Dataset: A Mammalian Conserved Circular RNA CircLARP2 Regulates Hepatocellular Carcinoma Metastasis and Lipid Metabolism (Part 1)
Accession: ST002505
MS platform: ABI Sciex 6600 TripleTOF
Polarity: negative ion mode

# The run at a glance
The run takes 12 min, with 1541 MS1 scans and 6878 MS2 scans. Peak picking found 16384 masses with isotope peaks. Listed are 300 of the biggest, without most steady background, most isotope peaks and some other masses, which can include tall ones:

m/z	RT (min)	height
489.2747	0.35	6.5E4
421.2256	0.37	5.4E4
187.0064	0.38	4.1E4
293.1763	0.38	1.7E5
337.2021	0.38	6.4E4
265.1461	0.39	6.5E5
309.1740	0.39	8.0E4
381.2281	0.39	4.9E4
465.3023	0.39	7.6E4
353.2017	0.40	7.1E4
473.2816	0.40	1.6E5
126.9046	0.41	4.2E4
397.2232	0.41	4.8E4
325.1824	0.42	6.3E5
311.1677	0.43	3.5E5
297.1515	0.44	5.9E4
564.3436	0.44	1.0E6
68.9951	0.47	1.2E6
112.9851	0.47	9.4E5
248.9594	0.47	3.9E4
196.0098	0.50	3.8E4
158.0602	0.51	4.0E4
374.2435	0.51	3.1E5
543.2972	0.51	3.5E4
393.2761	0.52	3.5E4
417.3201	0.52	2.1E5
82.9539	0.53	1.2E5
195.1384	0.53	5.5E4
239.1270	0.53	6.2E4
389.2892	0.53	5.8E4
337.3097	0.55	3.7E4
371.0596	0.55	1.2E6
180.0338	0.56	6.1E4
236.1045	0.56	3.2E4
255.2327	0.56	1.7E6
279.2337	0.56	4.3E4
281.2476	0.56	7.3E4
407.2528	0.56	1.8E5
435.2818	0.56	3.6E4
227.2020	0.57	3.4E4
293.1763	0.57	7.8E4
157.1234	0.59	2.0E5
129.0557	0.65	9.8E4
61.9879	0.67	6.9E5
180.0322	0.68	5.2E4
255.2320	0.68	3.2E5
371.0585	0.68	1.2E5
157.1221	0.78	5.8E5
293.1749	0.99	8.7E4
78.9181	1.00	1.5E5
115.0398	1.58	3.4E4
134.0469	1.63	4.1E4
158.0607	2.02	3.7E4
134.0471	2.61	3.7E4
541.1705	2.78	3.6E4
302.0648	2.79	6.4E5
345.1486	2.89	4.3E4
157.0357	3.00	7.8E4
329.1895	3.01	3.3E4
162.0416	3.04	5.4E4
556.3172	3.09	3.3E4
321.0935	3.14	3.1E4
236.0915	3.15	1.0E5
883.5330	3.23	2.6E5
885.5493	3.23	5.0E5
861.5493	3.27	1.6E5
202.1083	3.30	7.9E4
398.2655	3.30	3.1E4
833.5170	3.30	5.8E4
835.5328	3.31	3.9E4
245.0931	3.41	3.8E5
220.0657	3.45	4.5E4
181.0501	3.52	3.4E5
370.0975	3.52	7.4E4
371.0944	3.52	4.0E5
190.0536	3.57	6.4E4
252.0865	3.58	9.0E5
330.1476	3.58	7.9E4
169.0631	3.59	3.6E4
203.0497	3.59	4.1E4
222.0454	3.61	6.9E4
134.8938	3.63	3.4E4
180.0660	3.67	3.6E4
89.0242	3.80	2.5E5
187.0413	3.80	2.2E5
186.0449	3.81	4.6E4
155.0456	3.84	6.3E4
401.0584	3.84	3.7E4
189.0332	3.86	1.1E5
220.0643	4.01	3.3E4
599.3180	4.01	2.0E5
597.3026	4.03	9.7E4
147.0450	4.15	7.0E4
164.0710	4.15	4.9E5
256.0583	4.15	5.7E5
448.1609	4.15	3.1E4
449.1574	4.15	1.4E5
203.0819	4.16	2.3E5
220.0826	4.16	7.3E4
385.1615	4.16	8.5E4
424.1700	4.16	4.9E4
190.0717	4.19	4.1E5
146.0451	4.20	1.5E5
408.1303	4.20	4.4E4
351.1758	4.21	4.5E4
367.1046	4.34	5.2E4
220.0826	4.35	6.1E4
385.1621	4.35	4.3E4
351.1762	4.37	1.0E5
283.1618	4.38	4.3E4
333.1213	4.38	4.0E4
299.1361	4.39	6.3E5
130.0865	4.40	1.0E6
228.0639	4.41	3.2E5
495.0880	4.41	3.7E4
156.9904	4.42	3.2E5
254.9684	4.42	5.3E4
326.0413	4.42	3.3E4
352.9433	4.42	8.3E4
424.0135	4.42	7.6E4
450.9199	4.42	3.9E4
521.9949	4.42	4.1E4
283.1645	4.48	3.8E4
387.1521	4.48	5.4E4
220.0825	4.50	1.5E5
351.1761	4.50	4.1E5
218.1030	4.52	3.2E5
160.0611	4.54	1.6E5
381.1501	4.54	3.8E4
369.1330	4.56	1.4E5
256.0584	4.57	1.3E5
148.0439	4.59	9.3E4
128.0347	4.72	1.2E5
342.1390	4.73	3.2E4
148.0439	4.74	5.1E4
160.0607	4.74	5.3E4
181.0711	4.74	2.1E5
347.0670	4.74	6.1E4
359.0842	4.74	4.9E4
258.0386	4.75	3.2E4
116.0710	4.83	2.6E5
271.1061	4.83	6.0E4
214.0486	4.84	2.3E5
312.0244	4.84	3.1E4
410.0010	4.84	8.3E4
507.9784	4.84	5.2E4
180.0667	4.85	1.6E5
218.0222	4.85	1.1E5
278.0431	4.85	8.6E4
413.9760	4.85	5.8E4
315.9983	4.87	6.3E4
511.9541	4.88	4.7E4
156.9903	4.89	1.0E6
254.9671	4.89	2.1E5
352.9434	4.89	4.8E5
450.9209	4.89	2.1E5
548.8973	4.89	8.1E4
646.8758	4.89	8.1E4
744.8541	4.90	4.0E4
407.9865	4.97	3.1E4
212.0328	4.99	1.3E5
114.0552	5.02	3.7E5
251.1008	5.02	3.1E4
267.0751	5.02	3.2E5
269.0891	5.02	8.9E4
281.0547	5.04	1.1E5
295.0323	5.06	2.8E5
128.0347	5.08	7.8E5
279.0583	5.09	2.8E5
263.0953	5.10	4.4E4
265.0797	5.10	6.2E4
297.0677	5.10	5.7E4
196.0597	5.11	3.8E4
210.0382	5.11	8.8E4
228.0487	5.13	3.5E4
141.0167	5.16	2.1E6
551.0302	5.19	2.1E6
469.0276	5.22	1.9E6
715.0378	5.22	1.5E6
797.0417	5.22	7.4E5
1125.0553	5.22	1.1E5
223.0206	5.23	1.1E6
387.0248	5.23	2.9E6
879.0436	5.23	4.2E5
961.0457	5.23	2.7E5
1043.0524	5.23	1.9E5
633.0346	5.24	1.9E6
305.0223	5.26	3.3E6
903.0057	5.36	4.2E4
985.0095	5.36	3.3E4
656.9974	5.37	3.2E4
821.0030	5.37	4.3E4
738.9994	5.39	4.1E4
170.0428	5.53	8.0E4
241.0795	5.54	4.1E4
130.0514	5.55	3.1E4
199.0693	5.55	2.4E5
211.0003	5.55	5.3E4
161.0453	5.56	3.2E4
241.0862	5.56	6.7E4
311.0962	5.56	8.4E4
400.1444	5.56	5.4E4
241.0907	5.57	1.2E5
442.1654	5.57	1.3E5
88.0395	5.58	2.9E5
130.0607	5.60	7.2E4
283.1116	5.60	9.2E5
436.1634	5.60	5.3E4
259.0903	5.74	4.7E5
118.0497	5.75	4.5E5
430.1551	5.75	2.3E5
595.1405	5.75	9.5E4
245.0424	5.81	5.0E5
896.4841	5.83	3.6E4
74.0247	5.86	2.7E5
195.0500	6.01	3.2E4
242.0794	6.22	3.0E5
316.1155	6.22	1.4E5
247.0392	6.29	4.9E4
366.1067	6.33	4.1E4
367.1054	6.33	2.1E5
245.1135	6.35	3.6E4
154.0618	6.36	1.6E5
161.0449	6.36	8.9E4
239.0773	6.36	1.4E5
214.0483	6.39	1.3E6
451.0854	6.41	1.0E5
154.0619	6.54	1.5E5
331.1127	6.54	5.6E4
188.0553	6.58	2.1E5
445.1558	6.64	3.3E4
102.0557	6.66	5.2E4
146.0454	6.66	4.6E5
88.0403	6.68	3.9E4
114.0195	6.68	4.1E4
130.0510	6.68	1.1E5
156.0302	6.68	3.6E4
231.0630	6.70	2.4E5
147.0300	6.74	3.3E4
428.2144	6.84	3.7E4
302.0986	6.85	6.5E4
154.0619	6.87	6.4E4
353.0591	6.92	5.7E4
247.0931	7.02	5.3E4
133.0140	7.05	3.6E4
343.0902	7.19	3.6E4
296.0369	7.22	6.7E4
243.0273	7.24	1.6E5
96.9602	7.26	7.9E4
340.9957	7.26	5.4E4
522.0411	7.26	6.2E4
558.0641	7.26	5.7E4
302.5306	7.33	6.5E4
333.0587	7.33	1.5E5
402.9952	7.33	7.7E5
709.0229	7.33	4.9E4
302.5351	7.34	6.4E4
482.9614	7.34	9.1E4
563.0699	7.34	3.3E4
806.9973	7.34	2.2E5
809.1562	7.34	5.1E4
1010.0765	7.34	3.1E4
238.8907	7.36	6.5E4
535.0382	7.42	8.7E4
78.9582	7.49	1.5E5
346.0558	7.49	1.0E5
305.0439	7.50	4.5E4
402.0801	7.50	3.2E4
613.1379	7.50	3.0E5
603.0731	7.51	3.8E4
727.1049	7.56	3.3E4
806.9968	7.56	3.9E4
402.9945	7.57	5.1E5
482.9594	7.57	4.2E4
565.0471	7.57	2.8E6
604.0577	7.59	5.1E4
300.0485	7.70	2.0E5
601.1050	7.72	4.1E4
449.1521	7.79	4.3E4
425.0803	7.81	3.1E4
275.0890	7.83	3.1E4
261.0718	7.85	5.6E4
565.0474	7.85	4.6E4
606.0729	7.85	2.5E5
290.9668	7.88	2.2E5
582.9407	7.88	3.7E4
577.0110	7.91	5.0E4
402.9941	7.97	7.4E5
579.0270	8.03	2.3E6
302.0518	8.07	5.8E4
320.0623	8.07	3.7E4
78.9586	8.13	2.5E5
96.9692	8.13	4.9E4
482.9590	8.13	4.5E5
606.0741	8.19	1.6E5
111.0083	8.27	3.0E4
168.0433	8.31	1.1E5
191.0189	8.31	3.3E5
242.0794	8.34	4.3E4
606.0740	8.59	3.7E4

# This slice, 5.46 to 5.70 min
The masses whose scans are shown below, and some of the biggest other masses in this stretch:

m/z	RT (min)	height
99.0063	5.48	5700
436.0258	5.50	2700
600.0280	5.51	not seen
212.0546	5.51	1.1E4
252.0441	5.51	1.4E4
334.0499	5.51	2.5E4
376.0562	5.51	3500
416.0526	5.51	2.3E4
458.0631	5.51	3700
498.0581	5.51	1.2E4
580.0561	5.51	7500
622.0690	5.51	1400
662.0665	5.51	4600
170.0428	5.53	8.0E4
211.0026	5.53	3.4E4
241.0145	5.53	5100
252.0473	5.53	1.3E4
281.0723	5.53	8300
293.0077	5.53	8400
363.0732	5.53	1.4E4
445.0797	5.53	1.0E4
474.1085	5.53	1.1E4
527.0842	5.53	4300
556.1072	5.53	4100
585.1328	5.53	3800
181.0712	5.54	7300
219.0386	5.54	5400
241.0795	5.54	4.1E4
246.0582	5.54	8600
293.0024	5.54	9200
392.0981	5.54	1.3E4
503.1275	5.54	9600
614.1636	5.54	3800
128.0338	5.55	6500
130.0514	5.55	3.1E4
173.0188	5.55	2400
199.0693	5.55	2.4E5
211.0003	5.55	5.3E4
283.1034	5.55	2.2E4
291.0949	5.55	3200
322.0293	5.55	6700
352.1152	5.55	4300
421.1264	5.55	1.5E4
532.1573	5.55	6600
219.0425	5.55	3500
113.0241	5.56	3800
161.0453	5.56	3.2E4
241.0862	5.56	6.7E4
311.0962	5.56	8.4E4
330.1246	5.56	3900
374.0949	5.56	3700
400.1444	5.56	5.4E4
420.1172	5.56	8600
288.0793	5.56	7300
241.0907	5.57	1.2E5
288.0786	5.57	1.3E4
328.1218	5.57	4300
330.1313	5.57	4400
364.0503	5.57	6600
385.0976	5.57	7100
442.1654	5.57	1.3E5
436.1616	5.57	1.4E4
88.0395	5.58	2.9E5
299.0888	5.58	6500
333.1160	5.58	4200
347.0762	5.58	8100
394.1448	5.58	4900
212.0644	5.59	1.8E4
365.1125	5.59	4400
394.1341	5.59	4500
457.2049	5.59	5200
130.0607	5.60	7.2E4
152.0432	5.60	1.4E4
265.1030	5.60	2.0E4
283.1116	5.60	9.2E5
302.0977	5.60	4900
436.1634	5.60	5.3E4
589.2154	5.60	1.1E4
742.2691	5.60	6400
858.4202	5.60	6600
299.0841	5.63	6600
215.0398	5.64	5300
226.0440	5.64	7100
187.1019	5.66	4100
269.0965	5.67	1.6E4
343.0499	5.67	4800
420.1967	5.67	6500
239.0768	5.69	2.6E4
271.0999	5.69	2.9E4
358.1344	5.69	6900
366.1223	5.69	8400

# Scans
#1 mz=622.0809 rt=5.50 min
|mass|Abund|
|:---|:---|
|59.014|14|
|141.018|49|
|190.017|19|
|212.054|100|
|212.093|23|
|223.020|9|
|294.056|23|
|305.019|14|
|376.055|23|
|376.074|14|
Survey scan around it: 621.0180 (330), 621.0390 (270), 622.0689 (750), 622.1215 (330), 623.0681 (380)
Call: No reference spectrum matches. Formula: undetermined. Small ions: 59.014 C2H3O2-.

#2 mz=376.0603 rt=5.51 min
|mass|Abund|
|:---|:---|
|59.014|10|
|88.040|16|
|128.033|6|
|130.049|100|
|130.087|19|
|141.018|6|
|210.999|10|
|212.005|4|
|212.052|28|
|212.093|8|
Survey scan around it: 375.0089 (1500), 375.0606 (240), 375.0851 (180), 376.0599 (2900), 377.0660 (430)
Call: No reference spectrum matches. Formula: undetermined. Small ions: 88.040 C3H6NO2-, 59.014 C2H3O2-.

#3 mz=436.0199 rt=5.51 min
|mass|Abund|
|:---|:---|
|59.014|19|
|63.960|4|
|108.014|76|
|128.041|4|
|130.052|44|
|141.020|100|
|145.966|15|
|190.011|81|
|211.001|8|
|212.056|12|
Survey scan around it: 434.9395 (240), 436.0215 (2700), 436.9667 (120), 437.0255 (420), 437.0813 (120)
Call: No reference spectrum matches. Tentative formulas, best first: C14H16NO11P2-, score 0.78. Top candidate: [M-H]- of C14H17NO11P2. Under C14H16NO11P2-: fragment formulas: 212.056 C9H10NO5-, 190.011 C2H9NO7P-, 145.966 C3HNO4P-, 141.020 C6H5O4-, 130.052 C5H8NO3-, 59.014 C2H3O2-.

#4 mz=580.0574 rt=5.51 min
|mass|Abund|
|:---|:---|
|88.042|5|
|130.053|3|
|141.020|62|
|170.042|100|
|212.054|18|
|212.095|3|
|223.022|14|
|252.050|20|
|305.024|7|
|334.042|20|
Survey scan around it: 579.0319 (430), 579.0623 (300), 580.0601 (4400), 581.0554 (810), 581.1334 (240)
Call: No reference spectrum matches. Tentative formulas, best first: C15H24N3O17P2-, score 0.75. Top candidate: [M-H]- of C15H25N3O17P2.

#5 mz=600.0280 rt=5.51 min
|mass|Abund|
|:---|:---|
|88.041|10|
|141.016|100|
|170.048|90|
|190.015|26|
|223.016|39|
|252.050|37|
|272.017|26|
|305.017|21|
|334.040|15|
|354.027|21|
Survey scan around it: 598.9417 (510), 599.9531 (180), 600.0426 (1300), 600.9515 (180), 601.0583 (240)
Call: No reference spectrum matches. Formula: undetermined. Small ions: 88.041 C3H6NO2-.

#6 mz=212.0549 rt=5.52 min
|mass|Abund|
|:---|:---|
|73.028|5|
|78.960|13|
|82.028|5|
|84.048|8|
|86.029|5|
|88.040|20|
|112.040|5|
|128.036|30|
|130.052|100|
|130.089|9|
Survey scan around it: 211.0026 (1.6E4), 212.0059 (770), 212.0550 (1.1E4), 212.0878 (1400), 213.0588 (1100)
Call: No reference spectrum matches. Tentative formulas, best first: C9H10NO5-, score 0.75. Top candidate: [M-H]- of C9H11NO5. Under C9H10NO5-: assigned ions: 130.052 C5H8NO3-, 128.036 C5H6NO3-, 88.040 C3H6NO2-, 82.028 C4H4NO-.

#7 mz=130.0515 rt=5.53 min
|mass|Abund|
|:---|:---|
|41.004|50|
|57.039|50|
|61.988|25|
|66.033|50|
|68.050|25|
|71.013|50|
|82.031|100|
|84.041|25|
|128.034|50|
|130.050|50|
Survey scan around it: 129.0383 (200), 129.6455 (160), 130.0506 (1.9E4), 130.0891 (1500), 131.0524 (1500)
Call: Fragments: 82.031 C4H4NO-, 41.004 C2HO-. The ion is C5H8NO3-. (p = 1.00) Likely class: Carboxylic acids and derivatives.

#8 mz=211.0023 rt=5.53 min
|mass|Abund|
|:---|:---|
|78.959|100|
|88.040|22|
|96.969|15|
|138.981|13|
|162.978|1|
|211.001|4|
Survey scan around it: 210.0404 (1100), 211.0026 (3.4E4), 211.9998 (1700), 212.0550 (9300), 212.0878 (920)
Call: Fragment formulas: 96.969 H2O4P-, 78.959 O3P-. C5H8O7P-; most likely C5H9O7P as [M-H]-. No structure assigned. (p = 0.98)

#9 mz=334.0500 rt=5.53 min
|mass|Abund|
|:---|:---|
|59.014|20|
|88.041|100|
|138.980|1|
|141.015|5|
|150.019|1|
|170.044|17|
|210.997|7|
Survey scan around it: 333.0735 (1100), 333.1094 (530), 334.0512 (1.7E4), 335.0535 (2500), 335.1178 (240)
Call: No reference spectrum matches. Formula: undetermined. Small ions: 88.041 C3H6NO2-, 59.014 C2H3O2-.

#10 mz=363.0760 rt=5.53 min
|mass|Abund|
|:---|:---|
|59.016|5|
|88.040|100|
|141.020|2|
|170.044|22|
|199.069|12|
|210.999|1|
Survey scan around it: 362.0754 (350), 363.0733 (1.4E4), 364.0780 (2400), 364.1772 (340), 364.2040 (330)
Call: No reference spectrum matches. Tentative formulas, best first: C15H15N4O5S-, score 0.24. Small ions: 88.040 C3H6NO2-.

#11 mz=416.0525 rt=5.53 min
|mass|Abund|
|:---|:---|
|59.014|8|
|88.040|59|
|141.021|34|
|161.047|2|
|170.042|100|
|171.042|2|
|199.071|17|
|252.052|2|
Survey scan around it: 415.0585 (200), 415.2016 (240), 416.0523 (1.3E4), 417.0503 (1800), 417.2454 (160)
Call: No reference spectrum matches. Tentative formulas, best first: C20H15ClNO7-, score 0.13; C19H15NO8P-, score 0.10. Small ions: 88.040 C3H6NO2-, 59.014 C2H3O2-.

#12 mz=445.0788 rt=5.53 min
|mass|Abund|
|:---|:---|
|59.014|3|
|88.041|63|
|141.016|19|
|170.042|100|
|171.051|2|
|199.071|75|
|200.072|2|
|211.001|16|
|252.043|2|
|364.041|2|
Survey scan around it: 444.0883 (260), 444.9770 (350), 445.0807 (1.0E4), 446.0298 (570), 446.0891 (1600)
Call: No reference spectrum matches. Tentative formulas, best first: C13H23N2O11P2-, score 0.13. Small ions: 88.041 C3H6NO2-.

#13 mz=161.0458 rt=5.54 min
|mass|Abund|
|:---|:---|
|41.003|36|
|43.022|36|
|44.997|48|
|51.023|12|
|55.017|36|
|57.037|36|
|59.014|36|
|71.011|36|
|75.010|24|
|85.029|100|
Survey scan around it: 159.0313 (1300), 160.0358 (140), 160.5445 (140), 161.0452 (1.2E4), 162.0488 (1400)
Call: Assigned ions: 85.029 C4H5O2-, 44.997 CHO2-. The ion is C6H9O5-. (p = 1.00)

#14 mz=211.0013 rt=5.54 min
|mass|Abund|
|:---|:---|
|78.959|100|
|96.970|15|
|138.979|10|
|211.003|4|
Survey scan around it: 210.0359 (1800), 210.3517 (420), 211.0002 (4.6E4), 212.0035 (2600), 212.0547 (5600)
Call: Peaks explained: 138.979 C2H4O5P-, 96.970 H2O4P-, 78.959 O3P-. C5H8O7P-; most likely C5H9O7P as [M-H]-. No structure assigned. (p = 0.98)

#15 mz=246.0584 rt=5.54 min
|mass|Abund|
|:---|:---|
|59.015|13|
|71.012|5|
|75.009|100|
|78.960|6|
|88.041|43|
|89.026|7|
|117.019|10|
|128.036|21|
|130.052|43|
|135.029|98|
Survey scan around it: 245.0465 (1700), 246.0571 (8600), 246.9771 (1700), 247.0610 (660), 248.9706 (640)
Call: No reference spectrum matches. Tentative formulas, best first: C10H13FNO3S-, score 0.10. Small ions: 88.041 C3H6NO2-, 75.009 C2H3O3-, 59.015 C2H3O2-.

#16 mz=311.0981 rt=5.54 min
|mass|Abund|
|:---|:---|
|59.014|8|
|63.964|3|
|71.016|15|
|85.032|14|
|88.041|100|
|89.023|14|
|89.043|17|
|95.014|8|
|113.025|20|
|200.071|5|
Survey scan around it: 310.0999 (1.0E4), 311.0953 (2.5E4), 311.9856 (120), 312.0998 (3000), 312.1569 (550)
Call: Assigned product ions: 113.025 C5H5O3-, 89.023 C3H5O3-. The ion is C11H19O10-. Some main peaks are unassigned, so the spectrum may be mixed.

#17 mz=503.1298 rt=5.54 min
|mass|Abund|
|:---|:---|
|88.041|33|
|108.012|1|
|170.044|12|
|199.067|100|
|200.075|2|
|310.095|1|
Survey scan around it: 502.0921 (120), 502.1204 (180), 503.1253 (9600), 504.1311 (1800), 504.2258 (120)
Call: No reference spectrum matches. Formula: undetermined. Small ions: 88.041 C3H6NO2-.

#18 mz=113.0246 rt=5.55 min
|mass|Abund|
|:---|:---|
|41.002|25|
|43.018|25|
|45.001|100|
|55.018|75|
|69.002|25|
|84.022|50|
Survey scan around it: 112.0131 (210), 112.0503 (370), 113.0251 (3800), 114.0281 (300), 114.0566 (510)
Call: Appears at about the same time as scan 16, whose fragments include this mass, so it may be a piece formed before the scan. From this scan alone: Best ion formula, uncertain: C5H5O3-. (p = 0.72).
Chance of each structure for C5H6O3 [M-H]-:
  CC1=C(O)C(=O)CO1, p=0.44
  2,3-dihydroxy-4-methylcyclobut-2-en-1-one, CC1C(=O)C(O)=C1O, p=0.08
  none of these, p=0.48

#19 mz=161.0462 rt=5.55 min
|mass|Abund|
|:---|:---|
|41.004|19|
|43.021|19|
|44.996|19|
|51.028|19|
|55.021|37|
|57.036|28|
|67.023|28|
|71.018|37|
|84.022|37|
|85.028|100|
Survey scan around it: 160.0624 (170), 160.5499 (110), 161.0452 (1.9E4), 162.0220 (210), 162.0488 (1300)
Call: Best ion formula, uncertain: C6H9O5-. A better scan would help confirm this. (p = 0.72).
Chance of each structure for C6H10O5 [M-H]-:
  2-(hydroxymethyl)-5-(hydroxymethylidene)oxolane-3,4-diol, OC=C1OC(CO)C(O)C1O, p=0.09
  1,6-anhydro-b-glucose, OC1C2COC(O2)C(O)C1O, p=0.04
  2-(hydroxymethylidene)oxane-3,4,5-triol, OC=C1OCC(O)C(O)C1O, p=0.03
  3-Deoxyglucosone, O=CC(=O)CC(O)C(O)CO, p=0.03
  none of these, p=0.81

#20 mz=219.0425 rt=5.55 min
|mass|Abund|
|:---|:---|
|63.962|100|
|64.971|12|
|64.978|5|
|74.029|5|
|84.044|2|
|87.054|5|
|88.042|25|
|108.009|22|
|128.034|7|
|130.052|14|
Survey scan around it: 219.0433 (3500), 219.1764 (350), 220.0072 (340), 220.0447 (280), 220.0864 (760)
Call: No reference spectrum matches. Tentative formulas, best first: C7H11N2O4S-, score 0.11.

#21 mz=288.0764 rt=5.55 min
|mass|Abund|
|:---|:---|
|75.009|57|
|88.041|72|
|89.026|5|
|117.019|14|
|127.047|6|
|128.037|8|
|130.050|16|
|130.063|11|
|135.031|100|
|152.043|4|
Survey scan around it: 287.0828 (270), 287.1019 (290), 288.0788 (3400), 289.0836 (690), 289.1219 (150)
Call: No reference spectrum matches. Formula: undetermined. Small ions: 88.041 C3H6NO2-, 75.009 C2H3O3-.

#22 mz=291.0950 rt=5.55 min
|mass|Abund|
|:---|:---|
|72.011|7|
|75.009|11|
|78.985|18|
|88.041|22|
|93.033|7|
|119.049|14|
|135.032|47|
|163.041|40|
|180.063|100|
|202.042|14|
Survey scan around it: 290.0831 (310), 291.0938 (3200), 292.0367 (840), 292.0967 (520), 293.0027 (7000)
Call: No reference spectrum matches. Formula: undetermined. Small ions: 88.041 C3H6NO2-, 75.009 C2H3O3-, 72.011 C2H2NO2-.

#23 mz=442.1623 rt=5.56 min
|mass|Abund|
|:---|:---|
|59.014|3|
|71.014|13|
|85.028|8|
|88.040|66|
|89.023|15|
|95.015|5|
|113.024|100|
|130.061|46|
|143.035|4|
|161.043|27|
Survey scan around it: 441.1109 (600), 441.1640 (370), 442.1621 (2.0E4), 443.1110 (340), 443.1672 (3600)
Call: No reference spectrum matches. Tentative formulas, best first: C22H24N3O7-, score 0.46. Small ions: 89.023 C3H5O3-, 88.040 C3H6NO2-, 71.014 C3H3O2-.

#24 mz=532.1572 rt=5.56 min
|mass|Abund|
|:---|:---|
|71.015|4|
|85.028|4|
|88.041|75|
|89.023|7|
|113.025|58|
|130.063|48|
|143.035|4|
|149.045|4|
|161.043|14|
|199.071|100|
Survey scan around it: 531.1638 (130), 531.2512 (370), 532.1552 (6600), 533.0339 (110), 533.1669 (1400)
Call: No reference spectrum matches. Formula: undetermined. Small ions: 113.025 C5H5O3-, 89.023 C3H5O3-, 88.041 C3H6NO2-. Often a marker: 113.025 (hexuronic acid or hexose fragment); isomers are possible.

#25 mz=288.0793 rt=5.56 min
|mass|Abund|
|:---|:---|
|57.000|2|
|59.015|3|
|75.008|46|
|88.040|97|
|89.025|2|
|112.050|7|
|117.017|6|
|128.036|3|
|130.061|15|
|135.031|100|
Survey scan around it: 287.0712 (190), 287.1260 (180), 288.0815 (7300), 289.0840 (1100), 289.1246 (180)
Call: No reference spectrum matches. Formula: undetermined. Small ions: 112.050 C4H6N3O-, 88.040 C3H6NO2-, 75.008 C2H3O3-.

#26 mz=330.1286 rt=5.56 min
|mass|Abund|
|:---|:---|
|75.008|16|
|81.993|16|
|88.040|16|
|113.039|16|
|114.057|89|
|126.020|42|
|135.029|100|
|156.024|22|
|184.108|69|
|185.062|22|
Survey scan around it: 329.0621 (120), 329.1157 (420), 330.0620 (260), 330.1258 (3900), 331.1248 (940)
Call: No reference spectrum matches. Formula: undetermined. Small ions: 126.020 C5H4NO3-, 114.057 C5H8NO2-, 88.040 C3H6NO2-, 75.008 C2H3O3-.

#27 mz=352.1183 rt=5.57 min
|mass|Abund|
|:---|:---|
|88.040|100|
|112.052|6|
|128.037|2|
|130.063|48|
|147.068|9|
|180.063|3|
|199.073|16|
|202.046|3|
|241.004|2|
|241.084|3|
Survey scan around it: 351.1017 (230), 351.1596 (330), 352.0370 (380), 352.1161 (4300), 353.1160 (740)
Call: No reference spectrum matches. Tentative formulas, best first: C12H22N3O7S-, score 0.19. Small ions: 88.040 C3H6NO2-.

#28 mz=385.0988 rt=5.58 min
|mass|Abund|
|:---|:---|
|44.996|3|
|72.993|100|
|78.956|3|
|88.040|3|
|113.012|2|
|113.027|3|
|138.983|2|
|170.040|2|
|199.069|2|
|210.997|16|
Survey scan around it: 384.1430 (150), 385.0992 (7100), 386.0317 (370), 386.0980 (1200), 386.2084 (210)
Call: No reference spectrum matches. Tentative formulas, best first: C18H17N4O4S-, score 0.20. Small ions: 72.993 C2HO3-.

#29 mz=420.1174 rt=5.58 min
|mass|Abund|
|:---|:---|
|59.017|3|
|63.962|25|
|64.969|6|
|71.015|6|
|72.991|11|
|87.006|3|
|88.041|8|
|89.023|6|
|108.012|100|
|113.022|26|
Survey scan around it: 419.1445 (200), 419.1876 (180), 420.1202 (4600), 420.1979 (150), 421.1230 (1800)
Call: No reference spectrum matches. Formula: undetermined. Small ions: 89.023 C3H5O3-, 88.041 C3H6NO2-, 71.015 C3H3O2-.

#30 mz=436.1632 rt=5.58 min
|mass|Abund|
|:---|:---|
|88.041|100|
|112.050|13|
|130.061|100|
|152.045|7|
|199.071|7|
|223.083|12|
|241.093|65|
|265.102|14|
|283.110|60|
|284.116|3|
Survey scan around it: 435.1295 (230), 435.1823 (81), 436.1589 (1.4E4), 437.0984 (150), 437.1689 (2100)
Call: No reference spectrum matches. Tentative formulas, best first: C22H22N5O5-, score 0.20. Small ions: 112.050 C4H6N3O-, 88.041 C3H6NO2-.

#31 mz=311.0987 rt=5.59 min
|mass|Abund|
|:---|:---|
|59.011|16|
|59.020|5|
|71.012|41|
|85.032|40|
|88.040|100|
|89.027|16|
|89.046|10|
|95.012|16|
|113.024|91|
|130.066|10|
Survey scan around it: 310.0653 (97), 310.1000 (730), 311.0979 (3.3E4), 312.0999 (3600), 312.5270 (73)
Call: Fragments: 113.024 C5H5O3-, 95.012 C5H3O2-, 71.012 C3H3O2-. The ion is C11H19O10-. Some main peaks are unassigned, so the spectrum may be mixed.

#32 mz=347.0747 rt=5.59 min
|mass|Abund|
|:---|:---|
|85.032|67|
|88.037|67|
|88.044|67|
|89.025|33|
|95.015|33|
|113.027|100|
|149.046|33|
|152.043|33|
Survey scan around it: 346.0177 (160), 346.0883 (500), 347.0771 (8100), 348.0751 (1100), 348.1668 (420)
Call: The ion is C11H20ClO10-. Another ion of the same compound would help confirm this. Some main peaks are unassigned, so the spectrum may be mixed.

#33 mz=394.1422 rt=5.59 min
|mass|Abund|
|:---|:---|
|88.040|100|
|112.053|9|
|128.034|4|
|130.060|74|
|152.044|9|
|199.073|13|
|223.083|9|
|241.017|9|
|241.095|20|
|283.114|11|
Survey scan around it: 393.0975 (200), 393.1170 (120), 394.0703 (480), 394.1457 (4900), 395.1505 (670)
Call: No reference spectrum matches. Tentative formulas, best first: C19H19F3N3O3-, score 0.17. Small ions: 88.040 C3H6NO2-.

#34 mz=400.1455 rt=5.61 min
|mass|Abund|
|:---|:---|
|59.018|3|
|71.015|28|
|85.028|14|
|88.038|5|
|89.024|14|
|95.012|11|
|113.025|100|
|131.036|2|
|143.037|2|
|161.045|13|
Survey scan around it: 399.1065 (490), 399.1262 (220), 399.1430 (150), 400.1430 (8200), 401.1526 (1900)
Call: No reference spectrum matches. Formula: undetermined. Small ions: 113.025 C5H5O3-, 89.024 C3H5O3-, 71.015 C3H3O2-. Often a marker: 113.025 (hexuronic acid or hexose fragment); isomers are possible.

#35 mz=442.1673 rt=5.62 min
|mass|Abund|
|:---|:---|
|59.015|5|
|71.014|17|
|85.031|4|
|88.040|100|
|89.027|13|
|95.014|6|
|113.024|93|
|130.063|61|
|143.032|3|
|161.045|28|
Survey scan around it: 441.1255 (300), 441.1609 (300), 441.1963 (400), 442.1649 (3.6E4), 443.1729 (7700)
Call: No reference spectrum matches. Tentative formulas, best first: C27H24NO5-, score 0.59; C15H28N3O12-, score 0.32. Top candidate: [M-H]- of C27H25NO5. Under C27H24NO5-: assigned product ions: 161.045 C6H9O5-, 113.024 C5H5O3-, 88.040 C3H6NO2-, 71.014 C3H3O2-.

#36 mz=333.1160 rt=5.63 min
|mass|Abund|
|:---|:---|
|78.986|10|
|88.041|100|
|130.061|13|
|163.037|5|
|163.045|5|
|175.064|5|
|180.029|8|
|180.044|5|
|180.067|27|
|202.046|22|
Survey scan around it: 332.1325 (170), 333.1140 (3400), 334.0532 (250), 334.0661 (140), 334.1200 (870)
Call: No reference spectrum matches. Tentative formulas, best first: C12H22N4O3PS-, score 0.14. Small ions: 88.041 C3H6NO2-.

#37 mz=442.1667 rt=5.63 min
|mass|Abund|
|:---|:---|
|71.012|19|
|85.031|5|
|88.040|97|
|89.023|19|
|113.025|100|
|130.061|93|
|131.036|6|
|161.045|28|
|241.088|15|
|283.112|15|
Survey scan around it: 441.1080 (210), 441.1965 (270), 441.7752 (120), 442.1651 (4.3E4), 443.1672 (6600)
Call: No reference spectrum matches. Tentative formulas, best first: C15H28N3O12-, score 0.22. Small ions: 113.025 C5H5O3-, 89.023 C3H5O3-, 88.040 C3H6NO2-, 85.031 C4H5O2-, 71.012 C3H3O2-. Often a marker: 113.025 (hexuronic acid or hexose fragment), 89.023 (lactate); isomers are possible.

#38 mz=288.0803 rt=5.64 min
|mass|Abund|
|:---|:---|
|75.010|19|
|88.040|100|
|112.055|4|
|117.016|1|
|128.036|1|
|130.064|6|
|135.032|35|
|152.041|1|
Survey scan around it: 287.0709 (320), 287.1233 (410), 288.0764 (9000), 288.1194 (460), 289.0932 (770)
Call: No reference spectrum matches. Formula: undetermined. Small ions: 88.040 C3H6NO2-, 75.010 C2H3O3-.

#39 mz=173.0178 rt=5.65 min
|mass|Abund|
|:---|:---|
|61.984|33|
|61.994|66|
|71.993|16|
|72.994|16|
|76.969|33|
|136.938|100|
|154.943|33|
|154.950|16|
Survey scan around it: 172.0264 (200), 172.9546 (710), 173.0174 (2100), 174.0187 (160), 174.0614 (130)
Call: Reads as inorganic or metal-containing ion. (p = 0.65)

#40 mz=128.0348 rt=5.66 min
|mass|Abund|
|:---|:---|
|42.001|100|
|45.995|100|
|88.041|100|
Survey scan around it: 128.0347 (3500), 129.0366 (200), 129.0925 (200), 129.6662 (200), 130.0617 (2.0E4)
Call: Best ion formula, uncertain: C5H6NO3-. May be an in-source fragment. Some main peaks are unassigned, so the spectrum may be mixed.

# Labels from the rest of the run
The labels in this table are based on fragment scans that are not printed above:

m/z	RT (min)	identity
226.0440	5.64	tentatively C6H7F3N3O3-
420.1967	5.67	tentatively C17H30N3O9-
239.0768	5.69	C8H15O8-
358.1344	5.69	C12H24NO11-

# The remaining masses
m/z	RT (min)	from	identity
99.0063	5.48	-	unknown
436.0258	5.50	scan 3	unknown
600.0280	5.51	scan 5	unknown
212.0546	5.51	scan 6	unknown
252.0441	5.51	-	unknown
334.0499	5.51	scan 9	unknown
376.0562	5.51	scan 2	unknown
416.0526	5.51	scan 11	unknown
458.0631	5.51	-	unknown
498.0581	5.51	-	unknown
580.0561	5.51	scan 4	unknown
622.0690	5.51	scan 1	unknown
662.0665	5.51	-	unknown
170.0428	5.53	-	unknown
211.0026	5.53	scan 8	probably C5H9O7P [M-H]-
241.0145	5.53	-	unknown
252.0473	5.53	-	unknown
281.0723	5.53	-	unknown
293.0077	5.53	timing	probably [M-H+CH3COONa]- of the molecule that gives 211.0026 (C5H9O7P)
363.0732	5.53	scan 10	unknown
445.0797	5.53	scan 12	unknown
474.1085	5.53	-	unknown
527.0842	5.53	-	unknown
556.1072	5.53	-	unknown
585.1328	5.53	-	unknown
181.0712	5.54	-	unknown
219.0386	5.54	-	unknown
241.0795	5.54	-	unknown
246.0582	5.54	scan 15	unknown
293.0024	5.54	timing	probably [M-H+CH3COONa]- of the molecule that gives 211.0003 (C5H9O7P)
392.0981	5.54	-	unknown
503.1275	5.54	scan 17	unknown
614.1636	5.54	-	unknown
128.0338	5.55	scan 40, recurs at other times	tentatively C5H6NO3- (the spectrum may be mixed) (perhaps background, or a peak's tail)
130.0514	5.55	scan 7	C5H8NO3-
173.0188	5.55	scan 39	probably an inorganic or metal-containing ion
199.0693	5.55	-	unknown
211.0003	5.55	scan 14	probably C5H9O7P [M-H]-
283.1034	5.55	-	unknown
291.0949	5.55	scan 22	unknown
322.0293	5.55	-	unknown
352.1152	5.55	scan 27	unknown
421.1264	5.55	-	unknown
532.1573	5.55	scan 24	unknown
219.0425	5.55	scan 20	unknown
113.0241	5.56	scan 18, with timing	C5H5O3-, probably an in-source fragment of the molecule that gives 311.0962 (C11H19O10-)
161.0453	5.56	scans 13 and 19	C6H9O5-
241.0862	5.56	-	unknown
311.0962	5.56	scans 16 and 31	probably C11H19O10- (the spectrum may be mixed)
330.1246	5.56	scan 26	unknown
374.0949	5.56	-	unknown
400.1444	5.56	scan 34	unknown
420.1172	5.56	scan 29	unknown
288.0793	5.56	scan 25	unknown
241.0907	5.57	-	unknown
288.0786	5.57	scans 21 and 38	unknown
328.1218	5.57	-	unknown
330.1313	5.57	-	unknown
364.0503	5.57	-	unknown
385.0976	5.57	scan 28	unknown
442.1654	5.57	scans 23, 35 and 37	unknown
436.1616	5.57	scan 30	unknown
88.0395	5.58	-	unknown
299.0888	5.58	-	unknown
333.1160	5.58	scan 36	unknown
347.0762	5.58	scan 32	probably C11H20ClO10- (the spectrum may be mixed)
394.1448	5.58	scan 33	unknown
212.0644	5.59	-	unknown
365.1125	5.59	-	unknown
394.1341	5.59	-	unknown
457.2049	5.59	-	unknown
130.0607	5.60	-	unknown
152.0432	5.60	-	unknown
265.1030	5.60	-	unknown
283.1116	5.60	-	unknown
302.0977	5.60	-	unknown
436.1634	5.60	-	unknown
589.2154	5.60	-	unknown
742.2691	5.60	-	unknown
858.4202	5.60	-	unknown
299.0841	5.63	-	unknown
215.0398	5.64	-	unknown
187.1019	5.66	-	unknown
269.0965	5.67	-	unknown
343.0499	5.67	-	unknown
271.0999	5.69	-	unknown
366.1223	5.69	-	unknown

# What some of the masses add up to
- At 5.53 min, 2 masses probably come from one molecule, C5H9O7P: 211.0026 [M-H]- and 293.0077 [M-H+CH3COONa]-.
- At 5.55 min, 2 masses probably come from one molecule, C5H9O7P: 211.0003 [M-H]- and 293.0024 [M-H+CH3COONa]-.